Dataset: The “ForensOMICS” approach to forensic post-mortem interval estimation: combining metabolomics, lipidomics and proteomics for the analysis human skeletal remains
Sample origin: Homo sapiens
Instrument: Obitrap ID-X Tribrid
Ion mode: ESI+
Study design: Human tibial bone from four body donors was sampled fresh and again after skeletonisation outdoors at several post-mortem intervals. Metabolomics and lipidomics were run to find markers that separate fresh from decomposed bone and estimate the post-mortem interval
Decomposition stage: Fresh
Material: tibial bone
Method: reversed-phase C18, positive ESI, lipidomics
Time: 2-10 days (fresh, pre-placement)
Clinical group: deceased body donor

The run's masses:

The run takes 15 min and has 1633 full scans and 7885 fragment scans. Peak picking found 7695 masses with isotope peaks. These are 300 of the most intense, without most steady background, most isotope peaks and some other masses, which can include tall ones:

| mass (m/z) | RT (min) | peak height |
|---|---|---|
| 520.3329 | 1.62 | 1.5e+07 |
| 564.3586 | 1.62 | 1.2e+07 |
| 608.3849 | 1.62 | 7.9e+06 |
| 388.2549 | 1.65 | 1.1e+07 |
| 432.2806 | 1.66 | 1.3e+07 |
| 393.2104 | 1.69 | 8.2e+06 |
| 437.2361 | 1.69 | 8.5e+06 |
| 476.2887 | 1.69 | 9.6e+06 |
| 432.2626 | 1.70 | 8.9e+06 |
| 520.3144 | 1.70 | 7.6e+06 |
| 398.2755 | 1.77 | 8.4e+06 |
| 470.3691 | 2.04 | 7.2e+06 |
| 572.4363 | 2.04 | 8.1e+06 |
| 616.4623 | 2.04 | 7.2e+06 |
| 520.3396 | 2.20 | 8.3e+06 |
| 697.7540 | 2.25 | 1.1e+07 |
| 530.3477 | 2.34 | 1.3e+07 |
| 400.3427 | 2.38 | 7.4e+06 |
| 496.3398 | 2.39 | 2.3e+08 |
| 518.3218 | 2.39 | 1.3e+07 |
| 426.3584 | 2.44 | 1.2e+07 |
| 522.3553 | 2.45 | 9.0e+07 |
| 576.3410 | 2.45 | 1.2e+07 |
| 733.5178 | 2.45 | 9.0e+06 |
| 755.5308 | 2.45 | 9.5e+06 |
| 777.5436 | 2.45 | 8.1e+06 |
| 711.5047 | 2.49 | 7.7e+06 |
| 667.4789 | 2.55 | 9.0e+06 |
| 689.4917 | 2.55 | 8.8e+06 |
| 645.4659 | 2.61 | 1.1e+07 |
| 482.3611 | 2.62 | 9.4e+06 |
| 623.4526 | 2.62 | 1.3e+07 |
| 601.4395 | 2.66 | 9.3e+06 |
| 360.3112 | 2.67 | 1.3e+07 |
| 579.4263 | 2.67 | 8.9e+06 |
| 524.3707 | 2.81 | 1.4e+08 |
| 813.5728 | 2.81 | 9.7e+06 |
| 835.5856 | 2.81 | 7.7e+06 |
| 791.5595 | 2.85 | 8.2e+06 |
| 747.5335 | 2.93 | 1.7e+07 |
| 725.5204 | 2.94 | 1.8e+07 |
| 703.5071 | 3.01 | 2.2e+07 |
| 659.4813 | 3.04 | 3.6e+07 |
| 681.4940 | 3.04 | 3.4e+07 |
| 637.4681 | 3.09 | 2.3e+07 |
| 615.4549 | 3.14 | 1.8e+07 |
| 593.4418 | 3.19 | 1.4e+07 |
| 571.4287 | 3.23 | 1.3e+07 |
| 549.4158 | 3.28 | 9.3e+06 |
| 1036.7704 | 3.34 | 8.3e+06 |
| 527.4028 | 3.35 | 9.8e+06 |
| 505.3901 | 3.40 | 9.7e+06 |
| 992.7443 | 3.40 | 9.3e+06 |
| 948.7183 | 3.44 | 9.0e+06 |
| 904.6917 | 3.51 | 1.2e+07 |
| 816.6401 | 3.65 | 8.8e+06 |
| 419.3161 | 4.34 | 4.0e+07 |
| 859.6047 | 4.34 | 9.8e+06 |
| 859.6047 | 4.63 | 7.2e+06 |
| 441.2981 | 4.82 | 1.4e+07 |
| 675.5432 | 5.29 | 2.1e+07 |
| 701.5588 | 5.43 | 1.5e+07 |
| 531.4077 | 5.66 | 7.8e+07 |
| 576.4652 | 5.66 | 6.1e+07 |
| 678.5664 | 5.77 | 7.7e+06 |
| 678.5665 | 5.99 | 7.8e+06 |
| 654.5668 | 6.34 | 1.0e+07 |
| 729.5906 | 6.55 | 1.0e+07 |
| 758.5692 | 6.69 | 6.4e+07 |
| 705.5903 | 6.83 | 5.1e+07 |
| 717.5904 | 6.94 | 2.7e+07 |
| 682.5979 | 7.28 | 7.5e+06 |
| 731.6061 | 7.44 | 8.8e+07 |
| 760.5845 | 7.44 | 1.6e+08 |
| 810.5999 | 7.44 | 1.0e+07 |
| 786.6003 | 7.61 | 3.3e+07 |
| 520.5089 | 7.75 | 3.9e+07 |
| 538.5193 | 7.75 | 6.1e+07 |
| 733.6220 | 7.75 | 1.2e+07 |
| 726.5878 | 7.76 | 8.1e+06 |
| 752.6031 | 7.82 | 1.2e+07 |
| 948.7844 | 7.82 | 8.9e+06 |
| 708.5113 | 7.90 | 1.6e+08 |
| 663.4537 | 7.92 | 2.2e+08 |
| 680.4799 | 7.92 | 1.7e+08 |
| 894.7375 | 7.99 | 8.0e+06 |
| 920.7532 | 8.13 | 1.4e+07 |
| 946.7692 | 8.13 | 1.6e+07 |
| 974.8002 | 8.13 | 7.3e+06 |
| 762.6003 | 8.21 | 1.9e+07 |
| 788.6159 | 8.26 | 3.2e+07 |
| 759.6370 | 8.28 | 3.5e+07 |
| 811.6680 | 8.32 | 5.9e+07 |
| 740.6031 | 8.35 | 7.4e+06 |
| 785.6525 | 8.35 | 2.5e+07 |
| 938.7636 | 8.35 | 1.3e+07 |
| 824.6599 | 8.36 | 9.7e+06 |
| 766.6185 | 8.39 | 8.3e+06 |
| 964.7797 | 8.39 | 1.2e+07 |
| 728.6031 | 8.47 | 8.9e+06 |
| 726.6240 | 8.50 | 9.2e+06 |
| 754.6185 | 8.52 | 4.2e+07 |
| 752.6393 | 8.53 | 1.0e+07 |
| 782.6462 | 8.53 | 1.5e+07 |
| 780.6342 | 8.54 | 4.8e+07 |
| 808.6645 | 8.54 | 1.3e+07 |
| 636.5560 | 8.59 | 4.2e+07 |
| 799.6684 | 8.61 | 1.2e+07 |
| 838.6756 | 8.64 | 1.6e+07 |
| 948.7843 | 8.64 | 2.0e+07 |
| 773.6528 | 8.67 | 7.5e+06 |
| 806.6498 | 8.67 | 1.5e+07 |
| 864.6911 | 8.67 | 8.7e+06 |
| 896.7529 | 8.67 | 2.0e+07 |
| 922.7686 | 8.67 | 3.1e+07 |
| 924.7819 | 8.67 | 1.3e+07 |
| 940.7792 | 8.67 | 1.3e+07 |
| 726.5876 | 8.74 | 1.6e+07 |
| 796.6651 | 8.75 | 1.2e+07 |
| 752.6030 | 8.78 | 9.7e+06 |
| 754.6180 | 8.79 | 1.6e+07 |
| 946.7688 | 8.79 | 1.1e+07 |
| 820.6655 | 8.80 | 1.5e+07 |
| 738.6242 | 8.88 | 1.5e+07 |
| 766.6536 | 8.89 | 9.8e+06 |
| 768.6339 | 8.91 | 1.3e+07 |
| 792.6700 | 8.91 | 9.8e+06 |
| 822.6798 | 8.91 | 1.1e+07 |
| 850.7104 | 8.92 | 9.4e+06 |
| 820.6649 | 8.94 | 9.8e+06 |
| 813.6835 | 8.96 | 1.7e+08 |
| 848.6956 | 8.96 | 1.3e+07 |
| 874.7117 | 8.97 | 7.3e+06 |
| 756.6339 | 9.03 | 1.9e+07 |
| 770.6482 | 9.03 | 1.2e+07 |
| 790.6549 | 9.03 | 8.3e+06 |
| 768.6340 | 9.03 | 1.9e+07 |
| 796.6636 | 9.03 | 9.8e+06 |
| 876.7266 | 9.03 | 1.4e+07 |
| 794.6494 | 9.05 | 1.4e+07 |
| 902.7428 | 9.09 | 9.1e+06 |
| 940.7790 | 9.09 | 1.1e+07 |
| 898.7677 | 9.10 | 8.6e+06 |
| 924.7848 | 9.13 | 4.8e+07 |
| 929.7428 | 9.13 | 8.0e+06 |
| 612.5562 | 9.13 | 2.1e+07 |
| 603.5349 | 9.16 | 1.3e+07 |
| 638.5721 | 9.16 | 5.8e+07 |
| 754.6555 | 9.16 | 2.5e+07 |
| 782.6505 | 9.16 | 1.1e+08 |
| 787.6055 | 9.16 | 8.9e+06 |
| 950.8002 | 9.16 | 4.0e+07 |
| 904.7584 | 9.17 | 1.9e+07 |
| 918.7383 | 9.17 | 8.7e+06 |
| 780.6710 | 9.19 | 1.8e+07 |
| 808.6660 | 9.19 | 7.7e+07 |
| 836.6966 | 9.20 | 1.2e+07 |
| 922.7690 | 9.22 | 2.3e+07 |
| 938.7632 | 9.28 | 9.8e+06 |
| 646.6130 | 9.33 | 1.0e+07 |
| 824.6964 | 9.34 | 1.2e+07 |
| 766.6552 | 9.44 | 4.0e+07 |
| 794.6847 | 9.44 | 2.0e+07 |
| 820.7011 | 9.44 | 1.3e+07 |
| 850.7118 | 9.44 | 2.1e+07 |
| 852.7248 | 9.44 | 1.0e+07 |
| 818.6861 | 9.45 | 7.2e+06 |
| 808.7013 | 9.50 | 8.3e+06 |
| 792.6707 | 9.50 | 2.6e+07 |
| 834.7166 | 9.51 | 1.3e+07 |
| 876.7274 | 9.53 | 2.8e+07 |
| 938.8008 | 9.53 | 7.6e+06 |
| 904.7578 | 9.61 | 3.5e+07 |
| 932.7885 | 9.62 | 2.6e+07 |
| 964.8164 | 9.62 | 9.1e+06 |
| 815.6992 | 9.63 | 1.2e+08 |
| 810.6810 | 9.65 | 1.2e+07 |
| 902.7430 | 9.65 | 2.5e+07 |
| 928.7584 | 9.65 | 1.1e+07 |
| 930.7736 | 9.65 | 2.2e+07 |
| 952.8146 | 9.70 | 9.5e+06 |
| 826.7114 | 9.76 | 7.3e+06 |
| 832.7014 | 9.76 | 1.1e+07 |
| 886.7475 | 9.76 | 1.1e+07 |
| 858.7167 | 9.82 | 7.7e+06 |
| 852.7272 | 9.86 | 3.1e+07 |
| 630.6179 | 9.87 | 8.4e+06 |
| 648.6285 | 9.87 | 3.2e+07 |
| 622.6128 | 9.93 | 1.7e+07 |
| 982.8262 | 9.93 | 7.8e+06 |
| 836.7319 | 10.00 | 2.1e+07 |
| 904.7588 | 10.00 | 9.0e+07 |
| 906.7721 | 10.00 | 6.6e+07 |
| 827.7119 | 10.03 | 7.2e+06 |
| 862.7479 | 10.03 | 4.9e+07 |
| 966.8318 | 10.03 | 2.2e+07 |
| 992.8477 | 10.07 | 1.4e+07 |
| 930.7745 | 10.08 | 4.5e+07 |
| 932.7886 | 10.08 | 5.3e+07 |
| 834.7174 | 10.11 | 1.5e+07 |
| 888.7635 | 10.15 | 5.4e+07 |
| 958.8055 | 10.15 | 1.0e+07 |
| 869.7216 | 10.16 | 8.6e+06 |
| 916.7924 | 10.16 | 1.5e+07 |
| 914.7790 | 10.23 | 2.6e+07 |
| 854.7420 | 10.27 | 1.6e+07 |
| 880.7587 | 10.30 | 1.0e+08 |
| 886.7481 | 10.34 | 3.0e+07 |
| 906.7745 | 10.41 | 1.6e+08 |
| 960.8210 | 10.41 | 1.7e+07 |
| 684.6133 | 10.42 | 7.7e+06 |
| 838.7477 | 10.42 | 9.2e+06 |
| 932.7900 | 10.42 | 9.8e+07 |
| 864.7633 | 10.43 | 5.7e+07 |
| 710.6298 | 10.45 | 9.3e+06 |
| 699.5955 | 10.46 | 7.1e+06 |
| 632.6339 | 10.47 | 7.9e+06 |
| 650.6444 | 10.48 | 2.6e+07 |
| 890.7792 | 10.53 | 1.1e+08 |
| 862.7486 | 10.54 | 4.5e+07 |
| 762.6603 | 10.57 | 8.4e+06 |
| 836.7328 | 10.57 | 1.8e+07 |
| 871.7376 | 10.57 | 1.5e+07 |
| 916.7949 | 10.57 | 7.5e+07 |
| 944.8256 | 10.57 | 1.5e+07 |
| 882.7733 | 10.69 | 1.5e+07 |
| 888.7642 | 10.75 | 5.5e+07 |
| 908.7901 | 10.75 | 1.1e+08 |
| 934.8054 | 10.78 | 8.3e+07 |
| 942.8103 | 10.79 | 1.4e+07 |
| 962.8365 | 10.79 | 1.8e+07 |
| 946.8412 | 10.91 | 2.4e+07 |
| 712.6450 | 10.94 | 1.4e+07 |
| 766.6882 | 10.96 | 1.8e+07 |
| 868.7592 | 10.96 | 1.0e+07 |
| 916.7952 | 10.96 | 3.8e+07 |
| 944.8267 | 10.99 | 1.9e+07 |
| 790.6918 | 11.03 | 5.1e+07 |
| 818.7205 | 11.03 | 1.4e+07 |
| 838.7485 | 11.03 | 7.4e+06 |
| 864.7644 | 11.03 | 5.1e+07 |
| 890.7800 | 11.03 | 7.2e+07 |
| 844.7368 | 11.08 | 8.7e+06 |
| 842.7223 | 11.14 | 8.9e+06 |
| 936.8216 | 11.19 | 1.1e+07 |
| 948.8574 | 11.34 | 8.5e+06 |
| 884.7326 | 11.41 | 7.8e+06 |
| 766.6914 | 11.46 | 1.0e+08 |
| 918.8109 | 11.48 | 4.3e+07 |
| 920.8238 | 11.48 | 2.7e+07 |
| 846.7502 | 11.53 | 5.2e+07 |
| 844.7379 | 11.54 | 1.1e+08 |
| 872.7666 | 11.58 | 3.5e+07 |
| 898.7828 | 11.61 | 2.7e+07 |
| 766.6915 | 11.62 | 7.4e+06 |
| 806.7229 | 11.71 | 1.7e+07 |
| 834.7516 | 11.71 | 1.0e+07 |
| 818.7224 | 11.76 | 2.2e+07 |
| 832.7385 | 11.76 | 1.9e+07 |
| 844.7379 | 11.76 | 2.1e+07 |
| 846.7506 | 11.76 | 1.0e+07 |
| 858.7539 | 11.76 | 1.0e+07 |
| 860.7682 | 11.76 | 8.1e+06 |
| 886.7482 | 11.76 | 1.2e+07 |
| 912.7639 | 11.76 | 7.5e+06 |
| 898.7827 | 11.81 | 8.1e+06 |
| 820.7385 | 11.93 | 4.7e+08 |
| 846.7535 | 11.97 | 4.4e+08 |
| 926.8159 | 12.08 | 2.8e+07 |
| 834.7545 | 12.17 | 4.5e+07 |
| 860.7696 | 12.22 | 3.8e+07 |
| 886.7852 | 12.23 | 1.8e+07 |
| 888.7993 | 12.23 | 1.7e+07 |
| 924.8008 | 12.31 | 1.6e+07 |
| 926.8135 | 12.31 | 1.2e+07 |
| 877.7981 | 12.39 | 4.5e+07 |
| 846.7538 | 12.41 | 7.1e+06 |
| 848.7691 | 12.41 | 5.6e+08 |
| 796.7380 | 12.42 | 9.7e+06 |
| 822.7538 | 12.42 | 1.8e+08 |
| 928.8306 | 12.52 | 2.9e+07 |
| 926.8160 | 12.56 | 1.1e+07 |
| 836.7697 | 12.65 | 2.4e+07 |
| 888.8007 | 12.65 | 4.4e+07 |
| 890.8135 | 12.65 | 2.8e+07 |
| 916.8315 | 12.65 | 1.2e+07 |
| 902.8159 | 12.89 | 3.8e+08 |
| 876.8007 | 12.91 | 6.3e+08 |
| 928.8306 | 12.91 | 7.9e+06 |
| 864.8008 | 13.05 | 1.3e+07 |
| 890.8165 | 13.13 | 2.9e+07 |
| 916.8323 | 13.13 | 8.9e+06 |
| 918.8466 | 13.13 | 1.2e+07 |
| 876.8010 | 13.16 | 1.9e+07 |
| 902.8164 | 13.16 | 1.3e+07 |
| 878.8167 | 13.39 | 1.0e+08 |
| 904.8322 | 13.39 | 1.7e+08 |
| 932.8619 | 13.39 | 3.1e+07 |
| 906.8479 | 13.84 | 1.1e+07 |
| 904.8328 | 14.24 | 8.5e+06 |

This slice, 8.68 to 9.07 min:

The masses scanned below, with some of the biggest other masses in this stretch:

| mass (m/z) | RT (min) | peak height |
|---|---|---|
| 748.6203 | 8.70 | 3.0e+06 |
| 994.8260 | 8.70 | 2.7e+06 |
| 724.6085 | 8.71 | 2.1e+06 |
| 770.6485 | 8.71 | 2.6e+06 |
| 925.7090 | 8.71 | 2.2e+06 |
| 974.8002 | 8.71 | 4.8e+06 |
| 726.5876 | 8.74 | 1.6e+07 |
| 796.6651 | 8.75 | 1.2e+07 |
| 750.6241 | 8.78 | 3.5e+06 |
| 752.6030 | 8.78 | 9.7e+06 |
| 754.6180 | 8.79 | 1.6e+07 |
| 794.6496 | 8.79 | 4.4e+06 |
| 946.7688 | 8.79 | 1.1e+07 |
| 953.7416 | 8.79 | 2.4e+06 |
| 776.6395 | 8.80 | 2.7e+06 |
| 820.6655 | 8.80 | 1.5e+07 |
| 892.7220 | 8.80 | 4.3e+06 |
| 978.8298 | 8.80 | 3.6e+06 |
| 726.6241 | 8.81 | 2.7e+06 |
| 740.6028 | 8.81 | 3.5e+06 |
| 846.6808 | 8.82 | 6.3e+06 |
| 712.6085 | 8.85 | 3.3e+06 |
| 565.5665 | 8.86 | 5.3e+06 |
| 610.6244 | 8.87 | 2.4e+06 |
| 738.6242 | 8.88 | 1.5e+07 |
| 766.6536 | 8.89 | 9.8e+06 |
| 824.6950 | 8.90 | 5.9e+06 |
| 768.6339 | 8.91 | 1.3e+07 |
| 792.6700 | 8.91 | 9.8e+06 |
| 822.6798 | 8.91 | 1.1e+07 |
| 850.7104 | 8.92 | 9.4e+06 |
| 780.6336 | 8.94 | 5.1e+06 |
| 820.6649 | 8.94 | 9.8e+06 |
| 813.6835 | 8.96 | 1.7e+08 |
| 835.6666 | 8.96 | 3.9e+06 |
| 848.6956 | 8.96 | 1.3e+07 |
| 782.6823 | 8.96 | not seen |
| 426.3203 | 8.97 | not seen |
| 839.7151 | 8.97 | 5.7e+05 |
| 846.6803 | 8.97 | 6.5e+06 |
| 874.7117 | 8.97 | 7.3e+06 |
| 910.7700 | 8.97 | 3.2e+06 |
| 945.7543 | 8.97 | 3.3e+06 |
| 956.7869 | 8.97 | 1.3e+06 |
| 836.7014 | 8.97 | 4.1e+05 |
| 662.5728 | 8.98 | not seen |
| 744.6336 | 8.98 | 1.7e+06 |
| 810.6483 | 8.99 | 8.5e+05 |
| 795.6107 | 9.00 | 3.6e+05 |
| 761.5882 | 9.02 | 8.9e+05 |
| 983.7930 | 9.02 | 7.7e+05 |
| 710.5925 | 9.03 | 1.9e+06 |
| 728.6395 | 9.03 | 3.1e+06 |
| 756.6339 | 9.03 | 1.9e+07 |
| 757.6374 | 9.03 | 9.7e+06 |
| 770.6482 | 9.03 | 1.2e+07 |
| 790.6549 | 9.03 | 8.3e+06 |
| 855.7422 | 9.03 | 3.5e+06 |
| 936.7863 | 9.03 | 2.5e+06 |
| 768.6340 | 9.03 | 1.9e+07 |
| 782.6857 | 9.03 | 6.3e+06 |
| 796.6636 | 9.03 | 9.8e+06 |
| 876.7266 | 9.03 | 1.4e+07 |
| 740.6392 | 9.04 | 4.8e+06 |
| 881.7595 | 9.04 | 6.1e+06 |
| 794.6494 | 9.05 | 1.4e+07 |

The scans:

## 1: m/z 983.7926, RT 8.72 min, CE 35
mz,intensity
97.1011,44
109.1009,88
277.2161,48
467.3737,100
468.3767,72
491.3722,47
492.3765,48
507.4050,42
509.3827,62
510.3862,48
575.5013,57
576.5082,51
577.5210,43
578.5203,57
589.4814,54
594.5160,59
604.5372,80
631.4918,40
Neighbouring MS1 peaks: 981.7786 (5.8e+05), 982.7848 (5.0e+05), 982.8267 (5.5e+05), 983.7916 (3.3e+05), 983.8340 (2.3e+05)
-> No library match. No confident formula. Small ions: 109.1009 C8H13+, 97.1011 C7H13+.

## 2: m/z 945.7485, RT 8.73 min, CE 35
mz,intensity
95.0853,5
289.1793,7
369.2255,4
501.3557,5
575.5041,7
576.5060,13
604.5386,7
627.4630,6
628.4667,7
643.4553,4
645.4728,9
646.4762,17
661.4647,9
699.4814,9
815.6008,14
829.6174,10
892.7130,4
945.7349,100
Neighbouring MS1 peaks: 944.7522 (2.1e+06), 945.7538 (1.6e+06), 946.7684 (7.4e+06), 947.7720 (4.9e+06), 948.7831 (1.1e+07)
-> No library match. No confident formula. Small ions: 95.0853 C7H11+.

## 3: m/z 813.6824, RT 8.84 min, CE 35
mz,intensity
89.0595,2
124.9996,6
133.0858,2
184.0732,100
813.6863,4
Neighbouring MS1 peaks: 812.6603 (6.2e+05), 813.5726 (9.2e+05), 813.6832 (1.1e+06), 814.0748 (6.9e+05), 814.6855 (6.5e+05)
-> [M+H]+ of SM 42:2;O2, C47H93N2O6P. Confidence 0.95.
Peak formulas, by exact mass: 124.9996 = C2H6O4P+ | 184.0732 = C5H15NO4P+ | 813.6863 = C47H94N2O6P+ precursor

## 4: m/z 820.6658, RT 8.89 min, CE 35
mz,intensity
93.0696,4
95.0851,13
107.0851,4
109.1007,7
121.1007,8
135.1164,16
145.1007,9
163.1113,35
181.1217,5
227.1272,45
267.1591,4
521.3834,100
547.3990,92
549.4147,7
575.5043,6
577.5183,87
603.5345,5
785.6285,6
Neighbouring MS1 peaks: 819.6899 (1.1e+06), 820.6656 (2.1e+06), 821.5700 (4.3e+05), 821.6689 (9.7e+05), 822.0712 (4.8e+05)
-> Ion formula probably C49H90NO8+.
Peak formulas, by exact mass: 93.0696 = C7H9+ | 95.0851 = C7H11+ | 107.0851 = C8H11+ | 109.1007 = C8H13+ | 121.1007 = C9H13+ | 135.1164 = C10H15+ | 145.1007 = C11H13+ | 163.1113 = C11H15O+ | 181.1217 = C11H17O2+ | 227.1272 = C12H19O4+ | 267.1591 = C15H23O4+ | 521.3834 = C31H53O6+ | 547.3990 = C33H55O6+ | 549.4147 = C33H57O6+ | 575.5043 = C37H67O4+ | 577.5183 = C37H69O4+ | 603.5345 = C39H71O4+ | 785.6285 = C49H85O7+ loss of H2O + NH3

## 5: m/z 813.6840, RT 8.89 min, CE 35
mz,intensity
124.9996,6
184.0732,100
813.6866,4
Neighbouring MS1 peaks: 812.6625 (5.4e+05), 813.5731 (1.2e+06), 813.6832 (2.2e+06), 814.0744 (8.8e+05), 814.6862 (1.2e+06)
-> Ion C47H94N2O6P+, likely [M+H]+ of C47H93N2O6P; structure open. Confidence 0.93. Likely class: Sphingolipids.
Peak formulas, by exact mass: 124.9996 = C2H6O4P+ | 184.0732 = C5H15NO4P+ | 813.6866 = C47H94N2O6P+ precursor

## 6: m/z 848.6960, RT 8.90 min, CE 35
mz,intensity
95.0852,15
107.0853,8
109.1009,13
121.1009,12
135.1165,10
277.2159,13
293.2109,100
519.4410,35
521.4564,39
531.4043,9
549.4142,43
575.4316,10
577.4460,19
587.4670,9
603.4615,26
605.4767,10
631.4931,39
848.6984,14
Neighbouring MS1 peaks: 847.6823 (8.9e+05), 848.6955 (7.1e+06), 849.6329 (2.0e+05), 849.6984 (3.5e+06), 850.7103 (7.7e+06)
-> Formula C51H90O8 ([M+NH4]+), rings plus double bonds: 7. No structure assigned.
Peak formulas, by exact mass: 95.0852 = C7H11+ | 107.0853 = C8H11+ | 109.1009 = C8H13+ | 121.1009 = C9H13+ | 135.1165 = C10H15+ | 277.2159 = C18H29O2+ | 293.2109 = C18H29O3+ | 519.4410 = C33H59O4+ | 521.4564 = C33H61O4+ | 531.4043 = C33H55O5+ | 549.4142 = C33H57O6+ | 575.4316 = C35H59O6+ | 577.4460 = C35H61O6+ | 587.4670 = C37H63O5+ | 603.4615 = C37H63O6+ | 605.4767 = C37H65O6+ | 631.4931 = C39H67O6+ | 848.6984 = C51H94NO8+ precursor

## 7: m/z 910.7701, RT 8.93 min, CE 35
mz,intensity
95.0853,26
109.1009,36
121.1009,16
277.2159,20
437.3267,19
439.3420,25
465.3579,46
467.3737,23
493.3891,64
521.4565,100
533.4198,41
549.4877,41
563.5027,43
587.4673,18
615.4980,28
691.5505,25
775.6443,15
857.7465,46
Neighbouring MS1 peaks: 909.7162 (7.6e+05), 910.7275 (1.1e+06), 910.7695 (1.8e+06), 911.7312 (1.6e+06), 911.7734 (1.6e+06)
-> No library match. No confident formula. Small ions: 121.1009 C9H13+, 109.1009 C8H13+, 95.0853 C7H11+.

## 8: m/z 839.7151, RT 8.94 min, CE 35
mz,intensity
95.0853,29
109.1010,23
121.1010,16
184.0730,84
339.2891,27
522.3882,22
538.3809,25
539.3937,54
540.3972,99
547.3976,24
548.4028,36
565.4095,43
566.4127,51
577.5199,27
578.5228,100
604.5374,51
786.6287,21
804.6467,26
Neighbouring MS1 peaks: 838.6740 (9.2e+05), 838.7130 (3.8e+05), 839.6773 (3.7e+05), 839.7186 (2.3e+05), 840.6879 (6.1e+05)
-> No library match. No confident formula. Small ions: 121.1010 C9H13+, 109.1010 C8H13+, 95.0853 C7H11+. The spectrum may be mixed.

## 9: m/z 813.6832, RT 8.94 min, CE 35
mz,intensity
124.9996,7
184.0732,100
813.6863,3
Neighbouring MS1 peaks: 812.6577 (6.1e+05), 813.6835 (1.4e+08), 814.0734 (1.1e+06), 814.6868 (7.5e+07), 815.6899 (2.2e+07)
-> Ion C47H94N2O6P+, likely [M+H]+ of C47H93N2O6P; structure open. Confidence 0.89. Likely class: Sphingolipids.
Peak formulas, by exact mass: 124.9996 = C2H6O4P+ | 184.0732 = C5H15NO4P+ | 813.6863 = C47H94N2O6P+ precursor

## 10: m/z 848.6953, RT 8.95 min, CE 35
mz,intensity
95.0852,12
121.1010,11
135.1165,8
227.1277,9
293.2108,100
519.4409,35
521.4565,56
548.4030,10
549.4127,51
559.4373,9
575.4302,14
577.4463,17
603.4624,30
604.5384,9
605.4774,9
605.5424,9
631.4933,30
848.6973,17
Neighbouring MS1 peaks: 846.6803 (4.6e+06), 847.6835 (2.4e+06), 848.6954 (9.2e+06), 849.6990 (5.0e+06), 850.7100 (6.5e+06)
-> Ion C51H94NO8+; neutral C51H90O8, RDBE 7; structure open.
Peak formulas, by exact mass: 95.0852 = C7H11+ | 121.1010 = C9H13+ | 135.1165 = C10H15+ | 227.1277 = C12H19O4+ | 293.2108 = C18H29O3+ | 519.4409 = C33H59O4+ | 521.4565 = C33H61O4+ | 549.4127 = C33H57O6+ | 575.4302 = C35H59O6+ | 577.4463 = C35H61O6+ | 603.4624 = C37H63O6+ | 605.4774 = C37H65O6+ | 631.4933 = C39H67O6+ | 848.6973 = C51H94NO8+ precursor

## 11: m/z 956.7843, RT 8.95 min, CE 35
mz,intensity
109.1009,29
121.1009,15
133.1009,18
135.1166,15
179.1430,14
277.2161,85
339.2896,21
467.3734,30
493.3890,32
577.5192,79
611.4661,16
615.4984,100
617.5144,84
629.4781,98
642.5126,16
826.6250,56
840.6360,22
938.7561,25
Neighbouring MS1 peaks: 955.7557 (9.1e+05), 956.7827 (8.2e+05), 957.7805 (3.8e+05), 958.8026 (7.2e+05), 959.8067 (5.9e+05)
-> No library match. No confident formula. Small ions: 135.1166 C10H15+, 133.1009 C10H13+, 121.1009 C9H13+, 109.1009 C8H13+.

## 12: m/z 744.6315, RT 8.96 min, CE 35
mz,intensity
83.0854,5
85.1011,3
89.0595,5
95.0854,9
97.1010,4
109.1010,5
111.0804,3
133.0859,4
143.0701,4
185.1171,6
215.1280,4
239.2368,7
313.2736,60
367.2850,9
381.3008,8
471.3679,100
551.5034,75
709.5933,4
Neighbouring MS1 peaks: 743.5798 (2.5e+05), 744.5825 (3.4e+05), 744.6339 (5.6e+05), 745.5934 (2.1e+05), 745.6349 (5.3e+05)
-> [M+NH4]+ of C43H82O8; a weak lead is CCCCCCCCCCCCCCCC(=O)OC(CO)COCC(COC(=O)CCCC)OC(=O)CCCCCCCCCCCCCCC or something close to it. Confidence 0.52. Likely class: Glycerolipids.
Peak formulas, by exact mass: 83.0854 = C6H11+ | 95.0854 = C7H11+ | 109.1010 = C8H13+ | 185.1171 = C10H17O3+ | 215.1280 = C11H19O4+ | 239.2368 = C16H31O+ | 313.2736 = C19H37O3+ | 367.2850 = C22H39O4+ | 471.3679 = C27H51O6+ | 551.5034 = C35H67O4+ loss of C8H19NO4 | 709.5933 = C43H81O7+ loss of H2O + NH3

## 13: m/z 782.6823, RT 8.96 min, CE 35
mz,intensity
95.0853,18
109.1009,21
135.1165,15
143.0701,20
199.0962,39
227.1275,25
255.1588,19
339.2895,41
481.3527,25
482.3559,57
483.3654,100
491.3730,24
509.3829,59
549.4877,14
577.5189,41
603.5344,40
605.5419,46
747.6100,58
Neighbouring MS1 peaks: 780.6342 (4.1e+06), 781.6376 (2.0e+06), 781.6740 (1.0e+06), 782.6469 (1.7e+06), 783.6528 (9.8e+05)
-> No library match. No confident formula. Small ions: 143.0701 C7H11O3+, 135.1165 C10H15+, 109.1009 C8H13+, 95.0853 C7H11+.

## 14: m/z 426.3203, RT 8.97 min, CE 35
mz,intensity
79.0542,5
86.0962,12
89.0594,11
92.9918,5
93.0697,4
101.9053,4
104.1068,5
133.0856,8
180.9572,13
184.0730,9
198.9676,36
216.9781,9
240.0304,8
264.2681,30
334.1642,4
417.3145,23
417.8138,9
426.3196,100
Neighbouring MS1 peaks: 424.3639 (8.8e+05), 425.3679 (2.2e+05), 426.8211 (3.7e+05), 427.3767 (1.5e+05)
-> Ion formula probably C24H44NO5+. A better scan would help confirm this.

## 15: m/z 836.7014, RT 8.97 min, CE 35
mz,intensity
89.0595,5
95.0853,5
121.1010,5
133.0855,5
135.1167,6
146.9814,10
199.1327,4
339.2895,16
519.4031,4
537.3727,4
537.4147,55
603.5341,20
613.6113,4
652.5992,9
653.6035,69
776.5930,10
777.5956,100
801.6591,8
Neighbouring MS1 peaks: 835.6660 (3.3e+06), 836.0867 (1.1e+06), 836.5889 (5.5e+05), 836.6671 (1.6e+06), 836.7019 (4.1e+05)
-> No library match. No confident formula. Small ions: 135.1167 C10H15+, 95.0853 C7H11+. The spectrum may be mixed.

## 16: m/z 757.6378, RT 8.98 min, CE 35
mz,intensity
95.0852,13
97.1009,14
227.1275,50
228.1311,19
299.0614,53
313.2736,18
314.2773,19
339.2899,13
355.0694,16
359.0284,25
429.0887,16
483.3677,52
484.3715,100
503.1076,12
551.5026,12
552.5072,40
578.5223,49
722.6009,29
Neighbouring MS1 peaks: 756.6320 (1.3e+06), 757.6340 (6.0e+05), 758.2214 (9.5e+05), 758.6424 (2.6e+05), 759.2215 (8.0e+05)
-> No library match. No confident formula. Small ions: 97.1009 C7H13+, 95.0852 C7H11+. The spectrum may be mixed.

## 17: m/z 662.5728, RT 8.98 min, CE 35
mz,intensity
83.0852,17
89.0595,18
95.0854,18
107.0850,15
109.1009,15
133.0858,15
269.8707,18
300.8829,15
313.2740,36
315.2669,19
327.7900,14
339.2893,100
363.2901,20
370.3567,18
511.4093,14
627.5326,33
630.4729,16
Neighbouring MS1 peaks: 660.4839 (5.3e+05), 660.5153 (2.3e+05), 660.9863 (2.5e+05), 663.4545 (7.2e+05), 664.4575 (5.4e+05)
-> [M+NH4]+ of DG 38:4, C41H72O5 (rule-based lipid annotation).
Peak formulas, by exact mass: 83.0852 = C6H11+ | 95.0854 = C7H11+ | 107.0850 = C8H11+ | 109.1009 = C8H13+ | 313.2740 = C19H37O3+ | 315.2669 = C22H35O+ | 339.2893 = C21H39O3+ | 363.2901 = C23H39O3+ | 627.5326 = C41H71O4+ loss of H2O + NH3

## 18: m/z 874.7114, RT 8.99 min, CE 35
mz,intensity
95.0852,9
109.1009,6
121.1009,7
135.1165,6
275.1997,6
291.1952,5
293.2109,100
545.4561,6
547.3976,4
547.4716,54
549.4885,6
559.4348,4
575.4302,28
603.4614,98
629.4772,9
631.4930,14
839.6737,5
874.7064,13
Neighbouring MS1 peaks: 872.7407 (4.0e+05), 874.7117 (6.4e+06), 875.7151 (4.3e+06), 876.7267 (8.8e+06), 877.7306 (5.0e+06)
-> Ion C53H96NO8+; neutral C53H92O8, RDBE 8; structure open.
Peak formulas, by exact mass: 95.0852 = C7H11+ | 109.1009 = C8H13+ | 121.1009 = C9H13+ | 135.1165 = C10H15+ | 275.1997 = C18H27O2+ | 291.1952 = C18H27O3+ | 293.2109 = C18H29O3+ | 545.4561 = C35H61O4+ | 547.3976 = C33H55O6+ | 547.4716 = C35H63O4+ | 559.4348 = C35H59O5+ | 575.4302 = C35H59O6+ | 603.4614 = C37H63O6+ | 629.4772 = C39H65O6+ | 631.4930 = C39H67O6+ | 839.6737 = C53H91O7+ loss of H2O + NH3 | 874.7064 = C53H96NO8+ precursor

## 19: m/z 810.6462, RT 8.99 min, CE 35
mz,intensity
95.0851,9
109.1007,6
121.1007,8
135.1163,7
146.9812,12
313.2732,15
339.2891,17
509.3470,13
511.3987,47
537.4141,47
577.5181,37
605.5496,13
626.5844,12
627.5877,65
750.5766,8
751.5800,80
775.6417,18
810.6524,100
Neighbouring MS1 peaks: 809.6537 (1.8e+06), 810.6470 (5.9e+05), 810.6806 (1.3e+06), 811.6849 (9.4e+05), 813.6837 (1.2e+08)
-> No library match. No confident formula. Small ions: 135.1163 C10H15+, 121.1007 C9H13+, 109.1007 C8H13+, 95.0851 C7H11+. The spectrum may be mixed.

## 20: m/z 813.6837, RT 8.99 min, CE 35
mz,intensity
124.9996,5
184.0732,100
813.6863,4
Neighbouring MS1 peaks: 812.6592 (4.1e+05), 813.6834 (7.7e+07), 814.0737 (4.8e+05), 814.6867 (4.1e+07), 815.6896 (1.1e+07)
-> Ion C47H94N2O6P+, likely [M+H]+ of C47H93N2O6P; structure open. Confidence 0.95. Likely class: Sphingolipids.
Peak formulas, by exact mass: 124.9996 = C2H6O4P+ | 184.0732 = C5H15NO4P+ | 813.6863 = C47H94N2O6P+ precursor

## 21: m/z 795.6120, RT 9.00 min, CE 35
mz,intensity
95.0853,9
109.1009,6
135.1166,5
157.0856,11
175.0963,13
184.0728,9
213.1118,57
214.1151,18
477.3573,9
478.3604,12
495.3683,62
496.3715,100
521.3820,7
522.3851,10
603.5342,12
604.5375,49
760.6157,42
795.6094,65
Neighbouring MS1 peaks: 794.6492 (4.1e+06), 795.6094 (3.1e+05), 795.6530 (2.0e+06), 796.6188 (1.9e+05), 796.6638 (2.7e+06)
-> Ion formula probably C48H84NaO7+. The spectrum may be mixed.
Peak formulas, by exact mass: 95.0853 = C7H11+ | 109.1009 = C8H13+ | 135.1166 = C10H15+ | 157.0856 = C8H13O3+ | 175.0963 = C8H15O4+ | 213.1118 = C11H17O4+ | 477.3573 = C29H49O5+ | 495.3683 = C29H51O6+ | 603.5342 = C39H71O4+ loss of C9H13NaO3 | 795.6094 = C48H84NaO7+ precursor

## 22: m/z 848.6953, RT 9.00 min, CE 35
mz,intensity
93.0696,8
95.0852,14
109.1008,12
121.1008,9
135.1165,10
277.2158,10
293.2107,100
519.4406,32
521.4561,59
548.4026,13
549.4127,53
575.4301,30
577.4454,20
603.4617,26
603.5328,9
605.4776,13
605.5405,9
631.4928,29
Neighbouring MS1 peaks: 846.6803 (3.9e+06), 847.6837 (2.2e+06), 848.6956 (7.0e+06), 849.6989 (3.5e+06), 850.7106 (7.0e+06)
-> Ion C51H94NO8+; neutral C51H90O8, RDBE 7; structure open.
Peak formulas, by exact mass: 93.0696 = C7H9+ | 95.0852 = C7H11+ | 109.1008 = C8H13+ | 121.1008 = C9H13+ | 135.1165 = C10H15+ | 277.2158 = C18H29O2+ | 293.2107 = C18H29O3+ | 519.4406 = C33H59O4+ | 521.4561 = C33H61O4+ | 549.4127 = C33H57O6+ | 575.4301 = C35H59O6+ | 577.4454 = C35H61O6+ | 603.4617 = C37H63O6+ | 603.5328 = C39H71O4+ | 605.4776 = C37H65O6+ | 631.4928 = C39H67O6+

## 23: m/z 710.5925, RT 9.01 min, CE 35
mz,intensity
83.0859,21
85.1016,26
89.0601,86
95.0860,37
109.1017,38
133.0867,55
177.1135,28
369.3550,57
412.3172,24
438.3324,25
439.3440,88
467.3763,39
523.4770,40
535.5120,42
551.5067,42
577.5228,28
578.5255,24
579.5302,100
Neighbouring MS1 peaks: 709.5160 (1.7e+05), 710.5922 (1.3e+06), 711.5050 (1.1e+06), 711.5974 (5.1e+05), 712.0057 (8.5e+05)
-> Ion formula probably C42H80NO7+.

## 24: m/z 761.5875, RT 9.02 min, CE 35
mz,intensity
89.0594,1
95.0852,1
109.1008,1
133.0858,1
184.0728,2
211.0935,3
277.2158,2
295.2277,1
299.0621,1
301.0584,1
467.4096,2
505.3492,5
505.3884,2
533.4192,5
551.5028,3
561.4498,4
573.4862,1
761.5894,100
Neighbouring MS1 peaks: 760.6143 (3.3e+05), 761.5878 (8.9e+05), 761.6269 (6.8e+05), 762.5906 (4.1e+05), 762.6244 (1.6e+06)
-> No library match. No confident formula. Small ions: 133.0858 C6H13O3+, 109.1008 C8H13+, 95.0852 C7H11+, 89.0594 C4H9O2+. Possible markers: 133.0858 (polyethylene glycol unit), 89.0594 (polyethylene glycol unit).

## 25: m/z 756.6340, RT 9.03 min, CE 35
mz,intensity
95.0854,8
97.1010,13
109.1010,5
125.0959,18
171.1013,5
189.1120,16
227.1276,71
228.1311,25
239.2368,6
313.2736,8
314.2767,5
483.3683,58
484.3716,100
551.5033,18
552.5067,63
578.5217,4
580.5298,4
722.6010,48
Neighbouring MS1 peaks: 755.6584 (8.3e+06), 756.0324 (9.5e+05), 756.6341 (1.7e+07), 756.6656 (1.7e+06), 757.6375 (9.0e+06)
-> Ion formula probably C44H86NO8+. This ion alone may not settle the call.

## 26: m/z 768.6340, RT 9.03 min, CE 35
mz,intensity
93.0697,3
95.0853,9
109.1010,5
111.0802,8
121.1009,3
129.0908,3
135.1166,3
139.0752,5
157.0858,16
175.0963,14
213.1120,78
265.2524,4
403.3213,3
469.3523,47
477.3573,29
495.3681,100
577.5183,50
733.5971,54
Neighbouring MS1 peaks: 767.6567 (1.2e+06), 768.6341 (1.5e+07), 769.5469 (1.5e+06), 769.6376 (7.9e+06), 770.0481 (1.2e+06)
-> Ion formula probably C45H86NO8+.
Peak formulas, by exact mass: 95.0853 = C7H11+ | 109.1010 = C8H13+ | 111.0802 = C7H11O+ | 139.0752 = C8H11O2+ | 157.0858 = C8H13O3+ | 175.0963 = C8H15O4+ | 213.1120 = C11H17O4+ | 265.2524 = C18H33O+ | 469.3523 = C27H49O6+ | 495.3681 = C29H51O6+ | 577.5183 = C37H69O4+ loss of C8H17NO4 | 733.5971 = C45H81O7+ loss of H2O + NH3

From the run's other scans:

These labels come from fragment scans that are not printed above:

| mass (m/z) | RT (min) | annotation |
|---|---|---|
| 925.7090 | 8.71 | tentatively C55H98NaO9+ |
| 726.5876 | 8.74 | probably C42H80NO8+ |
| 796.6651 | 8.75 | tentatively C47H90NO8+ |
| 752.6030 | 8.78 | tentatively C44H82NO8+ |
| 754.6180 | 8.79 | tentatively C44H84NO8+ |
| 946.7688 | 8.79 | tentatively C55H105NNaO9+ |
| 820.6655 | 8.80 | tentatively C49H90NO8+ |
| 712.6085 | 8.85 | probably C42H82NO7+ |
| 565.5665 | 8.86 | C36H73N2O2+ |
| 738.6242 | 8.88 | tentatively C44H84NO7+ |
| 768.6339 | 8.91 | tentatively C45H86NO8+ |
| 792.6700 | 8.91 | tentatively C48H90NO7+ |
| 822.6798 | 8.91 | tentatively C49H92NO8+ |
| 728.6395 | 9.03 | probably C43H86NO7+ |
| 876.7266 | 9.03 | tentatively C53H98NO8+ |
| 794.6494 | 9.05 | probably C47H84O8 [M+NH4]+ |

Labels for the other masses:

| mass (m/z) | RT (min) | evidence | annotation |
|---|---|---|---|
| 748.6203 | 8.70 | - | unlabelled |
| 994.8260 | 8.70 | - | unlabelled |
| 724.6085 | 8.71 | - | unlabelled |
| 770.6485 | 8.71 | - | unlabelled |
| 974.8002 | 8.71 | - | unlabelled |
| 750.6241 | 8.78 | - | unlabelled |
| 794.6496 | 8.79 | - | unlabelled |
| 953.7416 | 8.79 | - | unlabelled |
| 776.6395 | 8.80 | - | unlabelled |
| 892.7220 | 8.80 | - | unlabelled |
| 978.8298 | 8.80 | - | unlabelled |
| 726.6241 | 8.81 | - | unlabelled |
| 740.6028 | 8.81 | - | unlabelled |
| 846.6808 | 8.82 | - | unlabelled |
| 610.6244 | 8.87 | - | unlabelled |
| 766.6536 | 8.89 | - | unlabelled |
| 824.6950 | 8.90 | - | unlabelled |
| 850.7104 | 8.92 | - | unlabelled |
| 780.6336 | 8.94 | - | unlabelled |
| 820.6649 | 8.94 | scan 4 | tentatively C49H90NO8+ |
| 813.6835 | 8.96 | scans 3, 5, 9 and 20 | SM 42:2;O2, C47H93N2O6P [M+H]+ |
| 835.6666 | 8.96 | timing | probably [M+Na]+ of the molecule that gives 813.6835 (SM 42:2;O2) |
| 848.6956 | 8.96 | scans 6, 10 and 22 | probably C51H90O8 [M+NH4]+ |
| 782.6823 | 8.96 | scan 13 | unlabelled |
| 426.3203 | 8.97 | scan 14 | tentatively C24H44NO5+ (not in the survey scan, so doubtful) |
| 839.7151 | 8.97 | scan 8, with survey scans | probably an isotope peak of 838.7119 |
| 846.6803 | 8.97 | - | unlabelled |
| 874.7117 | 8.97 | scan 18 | C53H96NO8+ |
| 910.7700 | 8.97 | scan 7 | unlabelled |
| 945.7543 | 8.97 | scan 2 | unlabelled |
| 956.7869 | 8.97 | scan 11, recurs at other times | unlabelled (perhaps background, or a peak's tail) |
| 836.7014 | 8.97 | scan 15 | unlabelled |
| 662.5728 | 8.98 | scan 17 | DG 38:4, C41H72O5 [M+NH4]+ (not in the survey scan, so doubtful) |
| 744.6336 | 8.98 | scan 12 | tentatively CCCCCCCCCCCCCCCC(=O)OC(CO)COCC(COC(=O)CCCC)OC(=O)CCCCCCCCCCCCCCC or an isomer, C43H82O8 [M+NH4]+ |
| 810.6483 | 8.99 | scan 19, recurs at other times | unlabelled (perhaps background, or a peak's tail) |
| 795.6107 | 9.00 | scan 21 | tentatively C48H84NaO7+ (the spectrum may be mixed) |
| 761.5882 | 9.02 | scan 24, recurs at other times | unlabelled (perhaps background, or a peak's tail) |
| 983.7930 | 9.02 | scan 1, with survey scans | probably an isotope peak of 982.7871 |
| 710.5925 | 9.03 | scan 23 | tentatively C42H80NO7+ |
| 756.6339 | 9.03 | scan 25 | tentatively C44H86NO8+ |
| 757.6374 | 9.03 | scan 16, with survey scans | probably an isotope peak of 756.6339 |
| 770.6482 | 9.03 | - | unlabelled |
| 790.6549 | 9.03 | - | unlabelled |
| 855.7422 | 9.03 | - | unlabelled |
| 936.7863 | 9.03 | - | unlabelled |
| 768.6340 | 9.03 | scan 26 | tentatively C45H86NO8+ |
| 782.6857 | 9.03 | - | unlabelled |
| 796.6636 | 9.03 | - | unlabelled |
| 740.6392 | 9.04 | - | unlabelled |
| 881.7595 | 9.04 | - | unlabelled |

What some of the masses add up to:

- At 8.96 min, 2 masses probably come from one molecule, SM 42:2;O2 (C47H93N2O6P): 813.6835 [M+H]+ and 835.6666 [M+Na]+.